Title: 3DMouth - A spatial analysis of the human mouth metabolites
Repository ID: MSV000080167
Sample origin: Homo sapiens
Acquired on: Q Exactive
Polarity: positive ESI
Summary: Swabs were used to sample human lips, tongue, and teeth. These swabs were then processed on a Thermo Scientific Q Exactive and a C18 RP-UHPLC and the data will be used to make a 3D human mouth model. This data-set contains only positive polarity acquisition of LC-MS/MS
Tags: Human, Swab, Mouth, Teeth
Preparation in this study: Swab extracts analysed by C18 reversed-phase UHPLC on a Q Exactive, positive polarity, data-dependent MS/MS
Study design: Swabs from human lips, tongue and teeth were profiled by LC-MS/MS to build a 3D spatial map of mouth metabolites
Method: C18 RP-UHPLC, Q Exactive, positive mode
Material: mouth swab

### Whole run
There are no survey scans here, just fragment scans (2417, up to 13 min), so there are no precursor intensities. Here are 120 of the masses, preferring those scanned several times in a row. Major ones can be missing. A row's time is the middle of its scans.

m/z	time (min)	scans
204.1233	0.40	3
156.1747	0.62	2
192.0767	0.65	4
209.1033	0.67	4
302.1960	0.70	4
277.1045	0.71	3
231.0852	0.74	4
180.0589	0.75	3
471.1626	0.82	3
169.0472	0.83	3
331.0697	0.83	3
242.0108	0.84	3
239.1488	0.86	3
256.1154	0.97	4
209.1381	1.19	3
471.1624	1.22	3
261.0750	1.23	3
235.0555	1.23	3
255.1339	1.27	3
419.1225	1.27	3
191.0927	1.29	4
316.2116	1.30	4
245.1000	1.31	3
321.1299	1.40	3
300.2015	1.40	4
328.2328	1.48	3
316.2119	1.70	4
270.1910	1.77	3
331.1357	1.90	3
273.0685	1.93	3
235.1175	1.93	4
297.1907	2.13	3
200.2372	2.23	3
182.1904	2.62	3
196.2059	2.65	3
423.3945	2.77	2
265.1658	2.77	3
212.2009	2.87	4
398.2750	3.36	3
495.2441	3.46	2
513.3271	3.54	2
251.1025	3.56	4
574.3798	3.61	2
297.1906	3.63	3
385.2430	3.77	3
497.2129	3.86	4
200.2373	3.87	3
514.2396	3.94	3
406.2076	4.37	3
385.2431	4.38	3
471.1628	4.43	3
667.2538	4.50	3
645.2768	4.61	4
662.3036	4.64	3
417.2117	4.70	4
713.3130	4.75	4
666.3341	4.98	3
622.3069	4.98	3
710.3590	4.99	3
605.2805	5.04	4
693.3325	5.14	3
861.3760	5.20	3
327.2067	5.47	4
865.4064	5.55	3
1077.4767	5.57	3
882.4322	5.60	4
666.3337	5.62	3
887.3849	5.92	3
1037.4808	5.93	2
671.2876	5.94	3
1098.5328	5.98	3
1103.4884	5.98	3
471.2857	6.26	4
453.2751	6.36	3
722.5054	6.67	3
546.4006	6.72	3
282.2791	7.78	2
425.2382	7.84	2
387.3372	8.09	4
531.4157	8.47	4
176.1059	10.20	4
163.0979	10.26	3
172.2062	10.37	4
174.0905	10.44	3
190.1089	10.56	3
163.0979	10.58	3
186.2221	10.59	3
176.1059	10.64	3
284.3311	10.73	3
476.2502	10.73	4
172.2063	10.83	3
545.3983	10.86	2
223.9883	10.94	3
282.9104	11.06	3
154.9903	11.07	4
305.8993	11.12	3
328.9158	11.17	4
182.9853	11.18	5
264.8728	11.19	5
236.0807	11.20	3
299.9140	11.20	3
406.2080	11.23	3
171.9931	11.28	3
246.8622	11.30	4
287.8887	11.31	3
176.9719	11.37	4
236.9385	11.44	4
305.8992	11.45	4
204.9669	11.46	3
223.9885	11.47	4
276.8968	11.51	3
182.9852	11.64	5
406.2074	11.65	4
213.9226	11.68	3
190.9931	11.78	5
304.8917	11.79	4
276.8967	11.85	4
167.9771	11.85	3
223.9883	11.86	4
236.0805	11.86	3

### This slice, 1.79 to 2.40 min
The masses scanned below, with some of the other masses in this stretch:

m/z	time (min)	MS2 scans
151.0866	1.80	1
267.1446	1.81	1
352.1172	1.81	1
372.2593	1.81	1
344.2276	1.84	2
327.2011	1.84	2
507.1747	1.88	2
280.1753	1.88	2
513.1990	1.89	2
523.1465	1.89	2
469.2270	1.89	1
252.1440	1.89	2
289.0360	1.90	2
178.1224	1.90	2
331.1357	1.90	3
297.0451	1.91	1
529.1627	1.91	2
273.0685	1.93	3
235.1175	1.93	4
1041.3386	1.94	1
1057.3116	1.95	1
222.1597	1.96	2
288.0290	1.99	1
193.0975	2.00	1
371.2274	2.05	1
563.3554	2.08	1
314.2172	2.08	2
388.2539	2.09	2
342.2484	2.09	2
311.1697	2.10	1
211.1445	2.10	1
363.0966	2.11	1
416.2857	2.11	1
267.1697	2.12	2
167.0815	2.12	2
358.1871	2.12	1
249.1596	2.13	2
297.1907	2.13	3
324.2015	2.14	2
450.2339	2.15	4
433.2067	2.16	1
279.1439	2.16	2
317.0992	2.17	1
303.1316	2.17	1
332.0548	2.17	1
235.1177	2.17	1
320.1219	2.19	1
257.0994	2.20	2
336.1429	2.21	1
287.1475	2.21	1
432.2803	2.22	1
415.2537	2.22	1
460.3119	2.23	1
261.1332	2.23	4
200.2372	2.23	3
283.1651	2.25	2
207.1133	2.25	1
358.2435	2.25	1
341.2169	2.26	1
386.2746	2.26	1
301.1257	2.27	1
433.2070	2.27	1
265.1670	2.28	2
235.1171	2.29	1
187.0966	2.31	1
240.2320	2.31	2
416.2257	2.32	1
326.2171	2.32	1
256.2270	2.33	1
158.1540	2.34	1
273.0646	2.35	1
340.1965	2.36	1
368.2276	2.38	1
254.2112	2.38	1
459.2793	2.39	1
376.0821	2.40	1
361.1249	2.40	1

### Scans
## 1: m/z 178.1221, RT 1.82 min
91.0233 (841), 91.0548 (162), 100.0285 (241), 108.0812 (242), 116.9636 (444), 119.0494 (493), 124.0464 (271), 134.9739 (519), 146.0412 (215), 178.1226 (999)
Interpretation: Composition C11H16NO+; not identified further. Much of the strong signal is not assigned to this ion.

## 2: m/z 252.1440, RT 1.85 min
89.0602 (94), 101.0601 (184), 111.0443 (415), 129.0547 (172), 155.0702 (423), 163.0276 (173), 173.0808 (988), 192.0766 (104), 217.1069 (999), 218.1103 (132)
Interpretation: Tentatively 6-[2-(2-hydroxyethoxy)ethoxy]-6-oxohexanoic acid, O=C(O)CCCCC(=O)OCCOCCO or a related isomer (C10H18O6, [M+NH4]+). (p = 0.52).
Peaks:
89.0602 C4H9O2+
101.0601 C5H9O2+
111.0443 C6H7O2+
129.0547 C6H9O3+
217.1069 C10H17O5+ (loss of H2O + NH3)
Possible structures for C10H18O6 [M+NH4]+ (probability):
0.41 6-[2-(2-hydroxyethoxy)ethoxy]-6-oxohexanoic acid, O=C(O)CCCCC(=O)OCCOCCO
0.22 bis(2-hydroxyethyl) hexanedioate, O=C(CCCCC(=O)OCCO)OCCO
0.04 bis(2-hydroxyethyl) 3-methylpentanedioate, CC(CC(=O)OCCO)CC(=O)OCCO
0.33 not listed

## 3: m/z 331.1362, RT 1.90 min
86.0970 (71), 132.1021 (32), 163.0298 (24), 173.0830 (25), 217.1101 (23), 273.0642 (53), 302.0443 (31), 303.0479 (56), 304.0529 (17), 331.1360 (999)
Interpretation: Fragments with one fitting formula: 86.0970 C5H12N+. Often a marker: 86.0970 (leucine or isoleucine immonium); isomers are possible. No formula scored well. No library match.

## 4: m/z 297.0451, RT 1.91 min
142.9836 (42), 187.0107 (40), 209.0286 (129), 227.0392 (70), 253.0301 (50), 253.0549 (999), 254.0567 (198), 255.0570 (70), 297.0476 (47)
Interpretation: Neutral losses: CO2 to 253.0549. Formula candidates: C14H11FKN2O2+ 0.54; C13H11ClFN2O3+ 0.34. Top candidate: [M+K]+ of C14H11FN2O2. If C14H11FKN2O2+: fragments: 253.0549 C13H11FKN2+, 227.0392 C11H9FKN2+. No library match.

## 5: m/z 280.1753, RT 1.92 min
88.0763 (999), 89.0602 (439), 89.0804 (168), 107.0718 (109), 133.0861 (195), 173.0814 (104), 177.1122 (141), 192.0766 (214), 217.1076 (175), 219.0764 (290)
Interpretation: Ion formula probably C12H26NO6+. A better scan would help confirm this. (p = 0.74).
Peaks:
89.0602 C4H9O2+
177.1122 C8H17O4+
217.1076 C10H17O5+

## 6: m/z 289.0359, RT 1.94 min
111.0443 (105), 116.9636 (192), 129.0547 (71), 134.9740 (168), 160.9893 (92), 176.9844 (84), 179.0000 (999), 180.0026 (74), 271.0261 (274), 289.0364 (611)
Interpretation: Likely metal adduct ion. (p = 0.61)

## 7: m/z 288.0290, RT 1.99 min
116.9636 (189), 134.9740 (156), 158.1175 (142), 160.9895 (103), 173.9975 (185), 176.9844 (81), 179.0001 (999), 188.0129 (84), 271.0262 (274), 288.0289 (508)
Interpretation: Likely iron adduct ion: FeC10H16O6+. (p = 0.79)

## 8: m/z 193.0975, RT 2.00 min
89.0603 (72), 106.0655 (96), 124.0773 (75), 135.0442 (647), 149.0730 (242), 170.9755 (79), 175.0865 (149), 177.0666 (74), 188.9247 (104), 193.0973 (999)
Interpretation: Composition C10H13N2O2+; not identified further. A better scan would help confirm this. (p = 0.96).
Peaks:
106.0655 C7H8N+ (loss of C3H5NO2)
135.0442 C8H7O2+ (loss of C2H6N2)
175.0865 C10H11N2O+ (loss of H2O)
177.0666 C9H9N2O2+ (loss of CH4)
193.0973 C10H13N2O2+ precursor

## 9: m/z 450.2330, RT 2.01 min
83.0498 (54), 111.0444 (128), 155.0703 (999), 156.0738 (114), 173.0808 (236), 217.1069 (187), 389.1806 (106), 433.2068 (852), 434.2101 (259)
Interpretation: [M+NH4]+ of C20H32O10, probably 1,4,7,14,17,20-hexaoxacyclohexacosane-8,13,21,26-tetrone, O=C1CCCCC(=O)OCCOCCOC(=O)CCCCC(=O)OCCOCCO1. (p = 0.74). Likely class: Carboxylic acids and derivatives.
Peaks:
83.0498 C5H7O+
111.0444 C6H7O2+
217.1069 C10H17O5+
389.1806 C18H29O9+ (loss of C2H7NO)
433.2068 C20H33O10+ (loss of NH3)
Possible structures for C20H32O10 [M+NH4]+ (probability):
0.74 1,4,7,14,17,20-hexaoxacyclohexacosane-8,13,21,26-tetrone, O=C1CCCCC(=O)OCCOCCOC(=O)CCCCC(=O)OCCOCCO1
0.26 not listed

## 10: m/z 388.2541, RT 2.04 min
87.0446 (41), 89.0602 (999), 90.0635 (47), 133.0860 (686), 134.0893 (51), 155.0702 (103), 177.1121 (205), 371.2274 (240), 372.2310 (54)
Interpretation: [M+NH4]+ of C16H34O9, probably Octaethylene glycol, OCCOCCOCCOCCOCCOCCOCCOCCO. (p = 0.89).
Peaks:
87.0446 C4H7O2+
89.0602 C4H9O2+
177.1121 C8H17O4+
371.2274 C16H35O9+ (loss of NH3)
Possible structures for C16H34O9 [M+NH4]+ (probability):
0.89 Octaethylene glycol, OCCOCCOCCOCCOCCOCCOCCOCCO
0.11 not listed

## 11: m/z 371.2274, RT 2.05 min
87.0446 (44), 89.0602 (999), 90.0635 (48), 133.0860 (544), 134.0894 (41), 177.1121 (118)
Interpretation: Comes out with scan 10, and the two masses fit one molecule, C16H34O9, as [M+NH4]+ there and [M+H]+ here. [M+H]+ of C16H34O9: Octaethylene glycol, OCCOCCOCCOCCOCCOCCOCCOCCO. (p = 0.92).
Peaks:
87.0446 C4H7O2+
89.0602 C4H9O2+
177.1121 C8H17O4+
Possible structures for C16H34O9 [M+H]+ (probability):
0.92 Octaethylene glycol, OCCOCCOCCOCCOCCOCCOCCOCCO
0.08 not listed

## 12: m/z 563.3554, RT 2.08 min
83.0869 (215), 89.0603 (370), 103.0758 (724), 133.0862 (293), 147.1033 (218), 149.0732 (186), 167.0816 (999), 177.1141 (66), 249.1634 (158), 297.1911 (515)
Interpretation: Fragments with one fitting formula: 103.0758 C5H11O2+, 89.0603 C4H9O2+. Often a marker: 89.0603 (polyethylene glycol unit); isomers are possible. No formula scored well. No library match.

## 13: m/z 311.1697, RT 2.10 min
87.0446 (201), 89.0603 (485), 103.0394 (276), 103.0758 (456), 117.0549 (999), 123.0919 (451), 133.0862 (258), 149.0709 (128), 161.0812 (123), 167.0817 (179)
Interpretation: Ion formula probably C13H27O8+. (p = 0.69).
Peaks:
87.0446 C4H7O2+
89.0603 C4H9O2+
103.0394 C4H7O3+
103.0758 C5H11O2+
117.0549 C5H9O3+
161.0812 C7H13O4+

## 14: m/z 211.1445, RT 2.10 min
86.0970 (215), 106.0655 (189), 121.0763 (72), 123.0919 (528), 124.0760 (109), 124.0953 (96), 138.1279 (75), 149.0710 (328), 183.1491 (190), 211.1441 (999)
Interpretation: Ion C11H19N2O2+, likely [M+H]+ of C11H18N2O2; structure open. (p = 0.70).
Peaks:
86.0970 C5H12N+
106.0655 C7H8N+
121.0763 C7H9N2+ (loss of C4H10O2)
123.0919 C7H11N2+ (loss of C4H8O2)
124.0760 C7H10NO+ (loss of C4H9NO)
138.1279 C9H16N+ (loss of C2H3NO2)
149.0710 C8H9N2O+
183.1491 C10H19N2O+ (loss of CO)
211.1441 C11H19N2O2+ precursor
Possible structures for C11H18N2O2 [M+H]+ (probability):
0.14 Cyclo(proline-leucine), CC(C)CC1NC(=O)C2CCCN2C1=O
0.86 not listed

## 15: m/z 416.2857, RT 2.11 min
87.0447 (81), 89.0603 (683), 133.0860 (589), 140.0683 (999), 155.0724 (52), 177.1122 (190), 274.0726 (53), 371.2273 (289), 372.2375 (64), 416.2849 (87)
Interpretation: Ion C18H42NO9+, likely [M+NH4]+ of C18H38O9; structure open. (p = 0.76). Likely class: Organooxygen compounds. A better scan would help confirm this.
Peaks:
87.0447 C4H7O2+
89.0603 C4H9O2+
177.1122 C8H17O4+
371.2273 C16H35O9+ (loss of C2H7N)
416.2849 C18H42NO9+ precursor
Possible structures for C18H38O9 [M+NH4]+ (probability):
0.30 3,6,9,12,15,18,21,24-octaoxahexacosan-1-ol, CCOCCOCCOCCOCCOCCOCCOCCOCCO
0.70 not listed

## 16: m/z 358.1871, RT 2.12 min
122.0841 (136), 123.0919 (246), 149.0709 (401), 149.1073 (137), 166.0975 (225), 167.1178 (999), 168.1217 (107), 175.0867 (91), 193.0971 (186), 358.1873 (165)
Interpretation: Ion C18H24N5O3+, likely [M+H]+ of C18H23N5O3; structure open. (p = 0.87).
Peaks:
122.0841 C7H10N2+•
123.0919 C7H11N2+
149.0709 C8H9N2O+
149.1073 C9H13N2+
166.0975 C8H12N3O+
167.1178 C9H15N2O+
175.0867 C10H11N2O+
193.0971 C10H13N2O2+
358.1873 C18H24N5O3+ precursor

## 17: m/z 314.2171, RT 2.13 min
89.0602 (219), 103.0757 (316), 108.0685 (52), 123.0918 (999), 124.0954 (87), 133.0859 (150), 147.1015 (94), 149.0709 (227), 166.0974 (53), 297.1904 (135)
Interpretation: Composition C13H32NO7+; not identified further. Much of the strong signal is not assigned to this ion.

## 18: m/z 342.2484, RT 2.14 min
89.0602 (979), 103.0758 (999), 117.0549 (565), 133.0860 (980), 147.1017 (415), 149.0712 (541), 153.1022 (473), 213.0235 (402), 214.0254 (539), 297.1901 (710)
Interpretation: Ion C15H36NO7+, likely [M+NH4]+ of C15H32O7; structure open. A better scan would help confirm this. (p = 0.74).
Peaks:
89.0602 C4H9O2+
103.0758 C5H11O2+
117.0549 C5H9O3+
147.1017 C7H15O3+
297.1901 C13H29O7+ (loss of C2H7N)

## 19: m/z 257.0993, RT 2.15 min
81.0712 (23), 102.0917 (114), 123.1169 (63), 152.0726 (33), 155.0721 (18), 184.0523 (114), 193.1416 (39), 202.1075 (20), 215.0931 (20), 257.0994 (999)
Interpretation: No formula scored well. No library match.

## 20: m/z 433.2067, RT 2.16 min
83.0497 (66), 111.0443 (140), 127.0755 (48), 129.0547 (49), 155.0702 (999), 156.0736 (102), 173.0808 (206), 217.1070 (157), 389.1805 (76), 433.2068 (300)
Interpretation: [M+H]+ of C20H32O10; best candidate, uncertain: 1,4,7,14,17,20-hexaoxacyclohexacosane-8,13,21,26-tetrone, O=C1CCCCC(=O)OCCOCCOC(=O)CCCCC(=O)OCCOCCO1. (p = 0.67).
Peaks:
83.0497 C5H7O+
111.0443 C6H7O2+
127.0755 C7H11O2+
129.0547 C6H9O3+
217.1070 C10H17O5+
389.1805 C18H29O9+ (loss of C2H4O)
433.2068 C20H33O10+ precursor
Possible structures for C20H32O10 [M+H]+ (probability):
0.67 1,4,7,14,17,20-hexaoxacyclohexacosane-8,13,21,26-tetrone, O=C1CCCCC(=O)OCCOCCOC(=O)CCCCC(=O)OCCOCCO1
0.33 not listed

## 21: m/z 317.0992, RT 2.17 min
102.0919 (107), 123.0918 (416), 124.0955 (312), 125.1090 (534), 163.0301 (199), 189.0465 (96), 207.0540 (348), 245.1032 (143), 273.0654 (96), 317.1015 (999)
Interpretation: Fragments with one fitting formula: 123.0918 C7H11N2+, 102.0919 C5H12NO+. No formula scored well. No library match.

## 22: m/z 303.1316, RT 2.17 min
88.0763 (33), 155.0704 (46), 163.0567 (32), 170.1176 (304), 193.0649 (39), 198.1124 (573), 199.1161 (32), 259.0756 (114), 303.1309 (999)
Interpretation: Ion formula probably C14H20N2NaO4+. (p = 0.64).
Peaks:
88.0763 C4H10NO+
170.1176 C9H16NO2+
198.1124 C10H16NO3+
303.1309 C14H20N2NaO4+ precursor

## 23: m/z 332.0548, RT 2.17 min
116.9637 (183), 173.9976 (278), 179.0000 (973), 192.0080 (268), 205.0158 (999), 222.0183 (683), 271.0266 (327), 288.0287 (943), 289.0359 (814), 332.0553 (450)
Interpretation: Likely iron adduct ion: FeC12H20O7+. (p = 0.80)

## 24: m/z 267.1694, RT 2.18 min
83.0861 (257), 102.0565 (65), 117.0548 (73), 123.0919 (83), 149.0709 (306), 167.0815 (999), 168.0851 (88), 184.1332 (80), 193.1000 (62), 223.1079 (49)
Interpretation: Ion formula probably C14H23N2O3+. (p = 0.86).
Peaks:
83.0861 C6H11+
117.0548 C5H9O3+
123.0919 C7H11N2+
149.0709 C8H9N2O+
167.0815 C8H11N2O2+
184.1332 C10H18NO2+ (loss of C4H5NO)
223.1079 C11H15N2O3+ (loss of C3H8)

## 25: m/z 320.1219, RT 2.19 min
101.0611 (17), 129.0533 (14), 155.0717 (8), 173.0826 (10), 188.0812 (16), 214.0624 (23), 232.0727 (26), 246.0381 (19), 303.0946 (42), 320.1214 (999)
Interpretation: Ion formula probably C13H19N3NaO5+. (p = 0.62).
Peaks:
129.0533 C4H10NaO3+
188.0812 C10H13NaO2+•
214.0624 C11H8N3O2+
232.0727 C11H10N3O3+
246.0381 C10H9NNaO5+ (loss of C3H10N2)
303.0946 C13H16N2NaO5+ (loss of NH3)
320.1214 C13H19N3NaO5+ precursor

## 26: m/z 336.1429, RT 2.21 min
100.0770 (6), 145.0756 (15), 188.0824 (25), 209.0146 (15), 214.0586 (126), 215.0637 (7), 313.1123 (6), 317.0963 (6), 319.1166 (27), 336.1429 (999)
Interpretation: Ion C16H19N5NaO2+, likely [M+Na]+ of C16H19N5O2; structure open. (p = 0.85).
Peaks:
100.0770 C5H10NO+
145.0756 C9H9N2+
188.0824 C10H10N3O+
214.0586 C9H9N3NaO2+
319.1166 C16H16N4NaO2+ (loss of NH3)
336.1429 C16H19N5NaO2+ precursor

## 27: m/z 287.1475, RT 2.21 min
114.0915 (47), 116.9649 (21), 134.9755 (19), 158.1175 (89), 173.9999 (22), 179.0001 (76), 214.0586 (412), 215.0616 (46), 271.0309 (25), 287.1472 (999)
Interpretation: Ion formula probably C13H20N4NaO2+. Another ion of the same compound would help confirm this. (p = 0.76).
Peaks:
114.0915 C6H12NO+
158.1175 C8H16NO2+
214.0586 C9H9N3NaO2+ (loss of C4H11N)
287.1472 C13H20N4NaO2+ precursor

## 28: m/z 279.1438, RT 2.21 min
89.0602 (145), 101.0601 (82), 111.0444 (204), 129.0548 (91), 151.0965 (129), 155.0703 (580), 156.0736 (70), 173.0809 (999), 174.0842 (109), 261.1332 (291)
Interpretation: Tentatively O=C(CCCCC(=O)OCCOCCO)OCCO or a related isomer (C12H22O7, [M+H]+). (p = 0.52).
Peaks:
89.0602 C4H9O2+
101.0601 C5H9O2+
111.0444 C6H7O2+
129.0548 C6H9O3+
151.0965 C6H15O4+
261.1332 C12H21O6+ (loss of H2O)
Possible structures for C12H22O7 [M+H]+ (probability):
0.27 O=C(CCCCC(=O)OCCOCCO)OCCO
0.03 6-[2-[2-(2-hydroxyethoxy)ethoxy]ethoxy]-6-oxohexanoic acid, O=C(O)CCCCC(=O)OCCOCCOCCO
0.70 not listed

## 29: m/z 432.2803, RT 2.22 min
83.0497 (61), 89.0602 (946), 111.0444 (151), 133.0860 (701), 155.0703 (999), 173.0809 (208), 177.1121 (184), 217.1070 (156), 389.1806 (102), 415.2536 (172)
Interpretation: [M+NH4]+ of C18H38O10; best candidate, uncertain: Nonaethylene glycol, OCCOCCOCCOCCOCCOCCOCCOCCOCCO. (p = 0.59).
Peaks:
83.0497 C5H7O+
89.0602 C4H9O2+
111.0444 C6H7O2+
177.1121 C8H17O4+
217.1070 C10H17O5+
415.2536 C18H39O10+ (loss of NH3)
Possible structures for C18H38O10 [M+NH4]+ (probability):
0.59 Nonaethylene glycol, OCCOCCOCCOCCOCCOCCOCCOCCOCCO
0.41 not listed

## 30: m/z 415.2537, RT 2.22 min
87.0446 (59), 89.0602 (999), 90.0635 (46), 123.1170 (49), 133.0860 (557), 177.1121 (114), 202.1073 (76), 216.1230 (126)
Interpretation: Appears at about the same time as scan 29, and together they fit one molecule, C18H38O10, as [M+NH4]+ there and [M+H]+ here. [M+H]+ of C18H38O10. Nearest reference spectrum Nonaethylene glycol, OCCOCCOCCOCCOCCOCCOCCOCCOCCO; the fit is partial, so an isomer is as likely.
Peaks:
87.0446 C4H7O2+
89.0602 C4H9O2+
177.1121 C8H17O4+

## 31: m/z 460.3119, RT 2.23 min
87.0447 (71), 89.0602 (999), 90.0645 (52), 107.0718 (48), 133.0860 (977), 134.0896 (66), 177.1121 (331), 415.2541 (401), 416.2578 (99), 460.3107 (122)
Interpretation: [M+NH4]+ of C20H42O10; best candidate, uncertain: PEG-10EO, CCOCCOCCOCCOCCOCCOCCOCCOCCOCCO. (p = 0.55).
Peaks:
87.0447 C4H7O2+
89.0602 C4H9O2+
177.1121 C8H17O4+
415.2541 C18H39O10+ (loss of C2H7N)
460.3107 C20H46NO10+ precursor
Possible structures for C20H42O10 [M+NH4]+ (probability):
0.55 PEG-10EO, CCOCCOCCOCCOCCOCCOCCOCCOCCOCCO
0.45 not listed

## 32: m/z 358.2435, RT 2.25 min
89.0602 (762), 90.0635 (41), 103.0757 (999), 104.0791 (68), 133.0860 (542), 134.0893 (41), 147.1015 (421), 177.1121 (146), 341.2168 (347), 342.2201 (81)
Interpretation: [M+NH4]+ of C15H32O8, probably COCCOCCOCCOCCOCCOCCOCCO. (p = 0.76). Likely class: Organooxygen compounds.
Peaks:
89.0602 C4H9O2+
103.0757 C5H11O2+
147.1015 C7H15O3+
177.1121 C8H17O4+
341.2168 C15H33O8+ (loss of NH3)
Possible structures for C15H32O8 [M+NH4]+ (probability):
0.76 COCCOCCOCCOCCOCCOCCOCCO
0.24 not listed

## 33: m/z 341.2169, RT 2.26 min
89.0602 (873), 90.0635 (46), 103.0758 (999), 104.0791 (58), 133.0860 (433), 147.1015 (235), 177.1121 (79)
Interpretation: Tentatively COCCOCCOCCOCCOCCOCCOCCO or a related isomer (C15H32O8, [M+H]+). (p = 0.52).
Peaks:
89.0602 C4H9O2+
103.0758 C5H11O2+
147.1015 C7H15O3+
177.1121 C8H17O4+
Possible structures for C15H32O8 [M+H]+ (probability):
0.41 COCCOCCOCCOCCOCCOCCOCCO
0.59 not listed

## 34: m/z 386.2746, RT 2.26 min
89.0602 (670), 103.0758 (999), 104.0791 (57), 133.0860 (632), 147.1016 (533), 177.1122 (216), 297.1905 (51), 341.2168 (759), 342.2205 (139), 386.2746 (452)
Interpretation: Ion formula probably C17H40NO8+. (p = 0.59).
Peaks:
89.0602 C4H9O2+
103.0758 C5H11O2+
147.1016 C7H15O3+
177.1122 C8H17O4+
297.1905 C13H29O7+ (loss of C4H11NO)
341.2168 C15H33O8+ (loss of C2H7N)
386.2746 C17H40NO8+ precursor

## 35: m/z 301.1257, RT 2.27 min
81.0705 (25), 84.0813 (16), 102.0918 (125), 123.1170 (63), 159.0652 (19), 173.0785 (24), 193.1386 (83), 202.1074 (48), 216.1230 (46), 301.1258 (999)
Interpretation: Fragments with one fitting formula: 123.1170 C9H15+, 102.0918 C5H12NO+, 84.0813 C5H10N+, 81.0705 C6H9+. No formula scored well. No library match.

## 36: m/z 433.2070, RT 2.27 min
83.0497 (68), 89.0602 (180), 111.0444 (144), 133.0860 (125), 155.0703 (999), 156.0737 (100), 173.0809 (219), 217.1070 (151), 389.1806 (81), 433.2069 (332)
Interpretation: [M+H]+ of C20H32O10; best candidate, uncertain: 1,4,7,14,17,20-hexaoxacyclohexacosane-8,13,21,26-tetrone, O=C1CCCCC(=O)OCCOCCOC(=O)CCCCC(=O)OCCOCCO1. (p = 0.66).
Peaks:
83.0497 C5H7O+
89.0602 C4H9O2+
111.0444 C6H7O2+
217.1070 C10H17O5+
389.1806 C18H29O9+ (loss of C2H4O)
433.2069 C20H33O10+ precursor
Possible structures for C20H32O10 [M+H]+ (probability):
0.66 1,4,7,14,17,20-hexaoxacyclohexacosane-8,13,21,26-tetrone, O=C1CCCCC(=O)OCCOCCOC(=O)CCCCC(=O)OCCOCCO1
0.34 not listed

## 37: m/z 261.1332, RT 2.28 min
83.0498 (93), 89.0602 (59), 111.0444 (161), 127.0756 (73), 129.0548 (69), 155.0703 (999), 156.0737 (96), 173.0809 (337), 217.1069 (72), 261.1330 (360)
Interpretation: Likely magnesium adduct ion: MgC12H19N3O2+. (p = 0.65)

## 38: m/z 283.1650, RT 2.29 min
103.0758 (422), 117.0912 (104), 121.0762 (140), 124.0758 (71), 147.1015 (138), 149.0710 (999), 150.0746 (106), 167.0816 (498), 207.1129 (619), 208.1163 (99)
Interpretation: Ion formula probably C14H23N2O4+. (p = 0.81).
Peaks:
103.0758 C5H11O2+
117.0912 C6H13O2+
121.0762 C7H9N2+
124.0758 C7H10NO+
147.1015 C7H15O3+
149.0710 C8H9N2O+
167.0816 C8H11N2O2+
207.1129 C11H15N2O2+ (loss of C3H8O2)

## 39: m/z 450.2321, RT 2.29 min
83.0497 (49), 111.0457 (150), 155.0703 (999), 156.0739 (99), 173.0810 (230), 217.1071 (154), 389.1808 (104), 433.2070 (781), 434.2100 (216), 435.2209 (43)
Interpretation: [M+NH4]+ of C20H32O10, probably 1,4,7,14,17,20-hexaoxacyclohexacosane-8,13,21,26-tetrone, O=C1CCCCC(=O)OCCOCCOC(=O)CCCCC(=O)OCCOCCO1. (p = 0.74).
Peaks:
83.0497 C5H7O+
217.1071 C10H17O5+
389.1808 C18H29O9+ (loss of C2H7NO)
433.2070 C20H33O10+ (loss of NH3)
Possible structures for C20H32O10 [M+NH4]+ (probability):
0.74 1,4,7,14,17,20-hexaoxacyclohexacosane-8,13,21,26-tetrone, O=C1CCCCC(=O)OCCOCCOC(=O)CCCCC(=O)OCCOCCO1
0.26 not listed

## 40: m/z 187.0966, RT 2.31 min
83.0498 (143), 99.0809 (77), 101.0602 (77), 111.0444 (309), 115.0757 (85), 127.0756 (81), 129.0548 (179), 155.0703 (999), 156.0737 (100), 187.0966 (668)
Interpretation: Ion C9H15O4+, likely [M+H]+ of C9H14O4; structure open. (p = 0.74).
Peaks:
83.0498 C5H7O+
99.0809 C6H11O+ (loss of C3H4O3)
101.0602 C5H9O2+ (loss of C4H6O2)
111.0444 C6H7O2+ (loss of C3H8O2)
115.0757 C6H11O2+ (loss of C3H4O2)
127.0756 C7H11O2+ (loss of C2H4O2)
129.0548 C6H9O3+ (loss of C3H6O)
187.0966 C9H15O4+ precursor

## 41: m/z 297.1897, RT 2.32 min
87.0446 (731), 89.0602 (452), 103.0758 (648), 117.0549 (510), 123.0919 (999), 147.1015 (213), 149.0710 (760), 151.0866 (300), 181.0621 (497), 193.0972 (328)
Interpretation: Ion formula probably C13H29O7+. Much of the strong signal is not assigned to this ion.

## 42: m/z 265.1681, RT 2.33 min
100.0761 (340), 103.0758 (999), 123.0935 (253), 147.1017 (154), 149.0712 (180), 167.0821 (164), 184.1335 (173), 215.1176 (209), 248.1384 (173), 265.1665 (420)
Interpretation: Fragments with one fitting formula: 103.0758 C5H11O2+, 100.0761 C5H10NO+. No formula scored well. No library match.

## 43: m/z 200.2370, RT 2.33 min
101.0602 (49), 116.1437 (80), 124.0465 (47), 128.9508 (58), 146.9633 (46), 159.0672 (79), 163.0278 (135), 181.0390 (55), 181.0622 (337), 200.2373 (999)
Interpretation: Ion formula probably C13H30N+.

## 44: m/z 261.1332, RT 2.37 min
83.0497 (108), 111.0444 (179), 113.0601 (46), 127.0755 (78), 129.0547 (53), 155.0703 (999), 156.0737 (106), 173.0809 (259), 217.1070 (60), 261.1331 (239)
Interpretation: Likely magnesium adduct ion: MgC12H19N3O2+. (p = 0.65)

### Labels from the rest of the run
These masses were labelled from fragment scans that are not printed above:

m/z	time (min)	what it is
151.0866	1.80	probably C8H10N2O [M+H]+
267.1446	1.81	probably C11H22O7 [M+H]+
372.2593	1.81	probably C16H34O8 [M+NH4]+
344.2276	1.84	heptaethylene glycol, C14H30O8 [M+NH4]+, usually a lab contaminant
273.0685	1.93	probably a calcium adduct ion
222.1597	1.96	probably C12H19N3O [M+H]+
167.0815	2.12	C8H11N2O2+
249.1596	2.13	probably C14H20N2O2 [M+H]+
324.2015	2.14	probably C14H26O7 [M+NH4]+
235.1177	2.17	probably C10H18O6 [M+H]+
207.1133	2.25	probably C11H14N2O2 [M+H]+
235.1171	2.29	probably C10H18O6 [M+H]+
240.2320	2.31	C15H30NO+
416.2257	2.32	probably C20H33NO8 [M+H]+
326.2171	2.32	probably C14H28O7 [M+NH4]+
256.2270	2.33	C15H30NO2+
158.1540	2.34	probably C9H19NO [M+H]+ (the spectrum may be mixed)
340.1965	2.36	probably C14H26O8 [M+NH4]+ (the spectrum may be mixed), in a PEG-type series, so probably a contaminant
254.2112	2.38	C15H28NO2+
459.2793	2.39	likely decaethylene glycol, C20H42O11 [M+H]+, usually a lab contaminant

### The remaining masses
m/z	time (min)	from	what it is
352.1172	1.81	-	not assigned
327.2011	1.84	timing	probably [M+H]+ of the molecule that gives 344.2276 (heptaethylene glycol), usually a lab contaminant
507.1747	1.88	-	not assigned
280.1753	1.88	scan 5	tentatively C12H26NO6+
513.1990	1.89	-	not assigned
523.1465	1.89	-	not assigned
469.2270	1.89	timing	probably [2M+H]+ of the molecule that gives 252.1440 (C10H18O6), usually a lab contaminant
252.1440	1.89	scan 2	tentatively 6-[2-(2-hydroxyethoxy)ethoxy]-6-oxohexanoic acid or an isomer, C10H18O6 [M+NH4]+, usually a lab contaminant
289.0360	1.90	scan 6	probably a metal adduct ion
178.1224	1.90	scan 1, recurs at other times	probably C11H16NO+ (the spectrum may be mixed) (perhaps background, or a peak's tail)
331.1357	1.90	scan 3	not assigned
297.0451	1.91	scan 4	not assigned
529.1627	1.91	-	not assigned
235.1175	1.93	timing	probably [M+H]+ of the molecule that gives 252.1440 (C10H18O6), usually a lab contaminant
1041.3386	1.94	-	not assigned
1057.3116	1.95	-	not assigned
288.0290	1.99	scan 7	probably an iron adduct ion
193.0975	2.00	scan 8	probably C10H13N2O2+
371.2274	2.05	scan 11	Octaethylene glycol, C16H34O9 [M+H]+, usually a lab contaminant
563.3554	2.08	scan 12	not assigned
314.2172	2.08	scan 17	probably C13H32NO7+ (the spectrum may be mixed), in a PEG-type series, so probably a contaminant
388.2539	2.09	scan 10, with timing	probably [M+NH4]+ of the molecule that gives 371.2274 (Octaethylene glycol), usually a lab contaminant
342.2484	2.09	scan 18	probably C15H32O7 [M+NH4]+, in a PEG-type series, so probably a contaminant
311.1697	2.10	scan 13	tentatively C13H27O8+
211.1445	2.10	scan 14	probably C11H18N2O2 [M+H]+
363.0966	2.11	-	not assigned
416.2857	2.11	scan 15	probably C18H38O9 [M+NH4]+
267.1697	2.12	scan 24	tentatively C14H23N2O3+
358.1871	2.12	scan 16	probably C18H23N5O3 [M+H]+
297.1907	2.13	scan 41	tentatively C13H29O7+ (the spectrum may be mixed)
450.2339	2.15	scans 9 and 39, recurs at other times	likely 1,4,7,14,17,20-hexaoxacyclohexacosane-8,13,21,26-tetrone, C20H32O10 [M+NH4]+, usually a lab contaminant (perhaps background, or a peak's tail)
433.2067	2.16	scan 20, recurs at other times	tentatively 1,4,7,14,17,20-hexaoxacyclohexacosane-8,13,21,26-tetrone, C20H32O10 [M+H]+, usually a lab contaminant (perhaps background, or a peak's tail)
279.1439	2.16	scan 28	tentatively O=C(CCCCC(=O)OCCOCCO)OCCO or an isomer, C12H22O7 [M+H]+, usually a lab contaminant
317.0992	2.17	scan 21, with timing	probably [M+K]+ of the molecule that gives 279.1439 (tentatively O=C(CCCCC(=O)OCCOCCO)OCCO or an isomer), usually a lab contaminant
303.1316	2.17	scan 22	tentatively C14H20N2NaO4+
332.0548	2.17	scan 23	probably an iron adduct ion
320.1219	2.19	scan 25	tentatively C13H19N3NaO5+
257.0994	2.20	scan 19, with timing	probably [M+Na]+ of the molecule that gives 235.1177 (C10H18O6)
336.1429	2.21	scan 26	probably C16H19N5O2 [M+Na]+
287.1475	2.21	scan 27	tentatively C13H20N4NaO2+
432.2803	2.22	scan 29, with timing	probably [M+NH4]+ of the molecule that gives 415.2537 (tentatively Nonaethylene glycol or an isomer), usually a lab contaminant
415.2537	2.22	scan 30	tentatively Nonaethylene glycol or an isomer, C18H38O10 [M+H]+, usually a lab contaminant
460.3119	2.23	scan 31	tentatively PEG-10EO, C20H42O10 [M+NH4]+, usually a lab contaminant
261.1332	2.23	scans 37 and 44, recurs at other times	probably a magnesium adduct ion (perhaps background, or a peak's tail)
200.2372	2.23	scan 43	tentatively C13H30N+
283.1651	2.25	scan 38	tentatively C14H23N2O4+
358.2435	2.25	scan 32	likely COCCOCCOCCOCCOCCOCCOCCO, C15H32O8 [M+NH4]+, usually a lab contaminant
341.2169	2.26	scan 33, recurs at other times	tentatively COCCOCCOCCOCCOCCOCCOCCO or an isomer, C15H32O8 [M+H]+, usually a lab contaminant (perhaps background, or a peak's tail)
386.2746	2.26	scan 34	tentatively C17H40NO8+, in a PEG-type series, so probably a contaminant
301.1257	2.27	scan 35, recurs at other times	not assigned (perhaps background, or a peak's tail)
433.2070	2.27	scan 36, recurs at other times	tentatively 1,4,7,14,17,20-hexaoxacyclohexacosane-8,13,21,26-tetrone, C20H32O10 [M+H]+, usually a lab contaminant (perhaps background, or a peak's tail)
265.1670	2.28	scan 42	not assigned
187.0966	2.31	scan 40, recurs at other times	probably C9H14O4 [M+H]+ (perhaps background, or a peak's tail)
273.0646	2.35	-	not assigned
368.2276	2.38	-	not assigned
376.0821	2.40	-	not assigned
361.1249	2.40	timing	probably [M+K]+ of the molecule that gives 340.1965 (C14H26O8), in a PEG-type series, so probably a contaminant

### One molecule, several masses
- At 1.84 min, 2 masses probably come from one molecule, heptaethylene glycol (C14H30O8), usually a lab contaminant: 344.2276 [M+NH4]+ and 327.2011 [M+H]+.
- At 1.89 min, 3 masses probably come from one molecule, tentatively 6-[2-(2-hydroxyethoxy)ethoxy]-6-oxohexanoic acid or an isomer (C10H18O6), usually a lab contaminant: 252.1440 [M+NH4]+, 235.1175 [M+H]+ and 469.2270 [2M+H]+.
- At 2.05 min, 2 masses probably come from one molecule, Octaethylene glycol (C16H34O9), usually a lab contaminant: 371.2274 [M+H]+ and 388.2539 [M+NH4]+.
- At 2.16 min, 2 masses probably come from one molecule, tentatively O=C(CCCCC(=O)OCCOCCO)OCCO or an isomer (C12H22O7), usually a lab contaminant: 279.1439 [M+H]+ and 317.0992 [M+K]+.
- At 2.17 min, 2 masses probably come from one molecule, C10H18O6: 235.1177 [M+H]+ and 257.0994 [M+Na]+.
- At 2.22 min, 2 masses probably come from one molecule, tentatively Nonaethylene glycol or an isomer (C18H38O10), usually a lab contaminant: 415.2537 [M+H]+ and 432.2803 [M+NH4]+.
- At 2.36 min, 2 masses probably come from one molecule, C14H26O8, in a PEG-type series, so probably a contaminant: 340.1965 [M+NH4]+ and 361.1249 [M+K]+.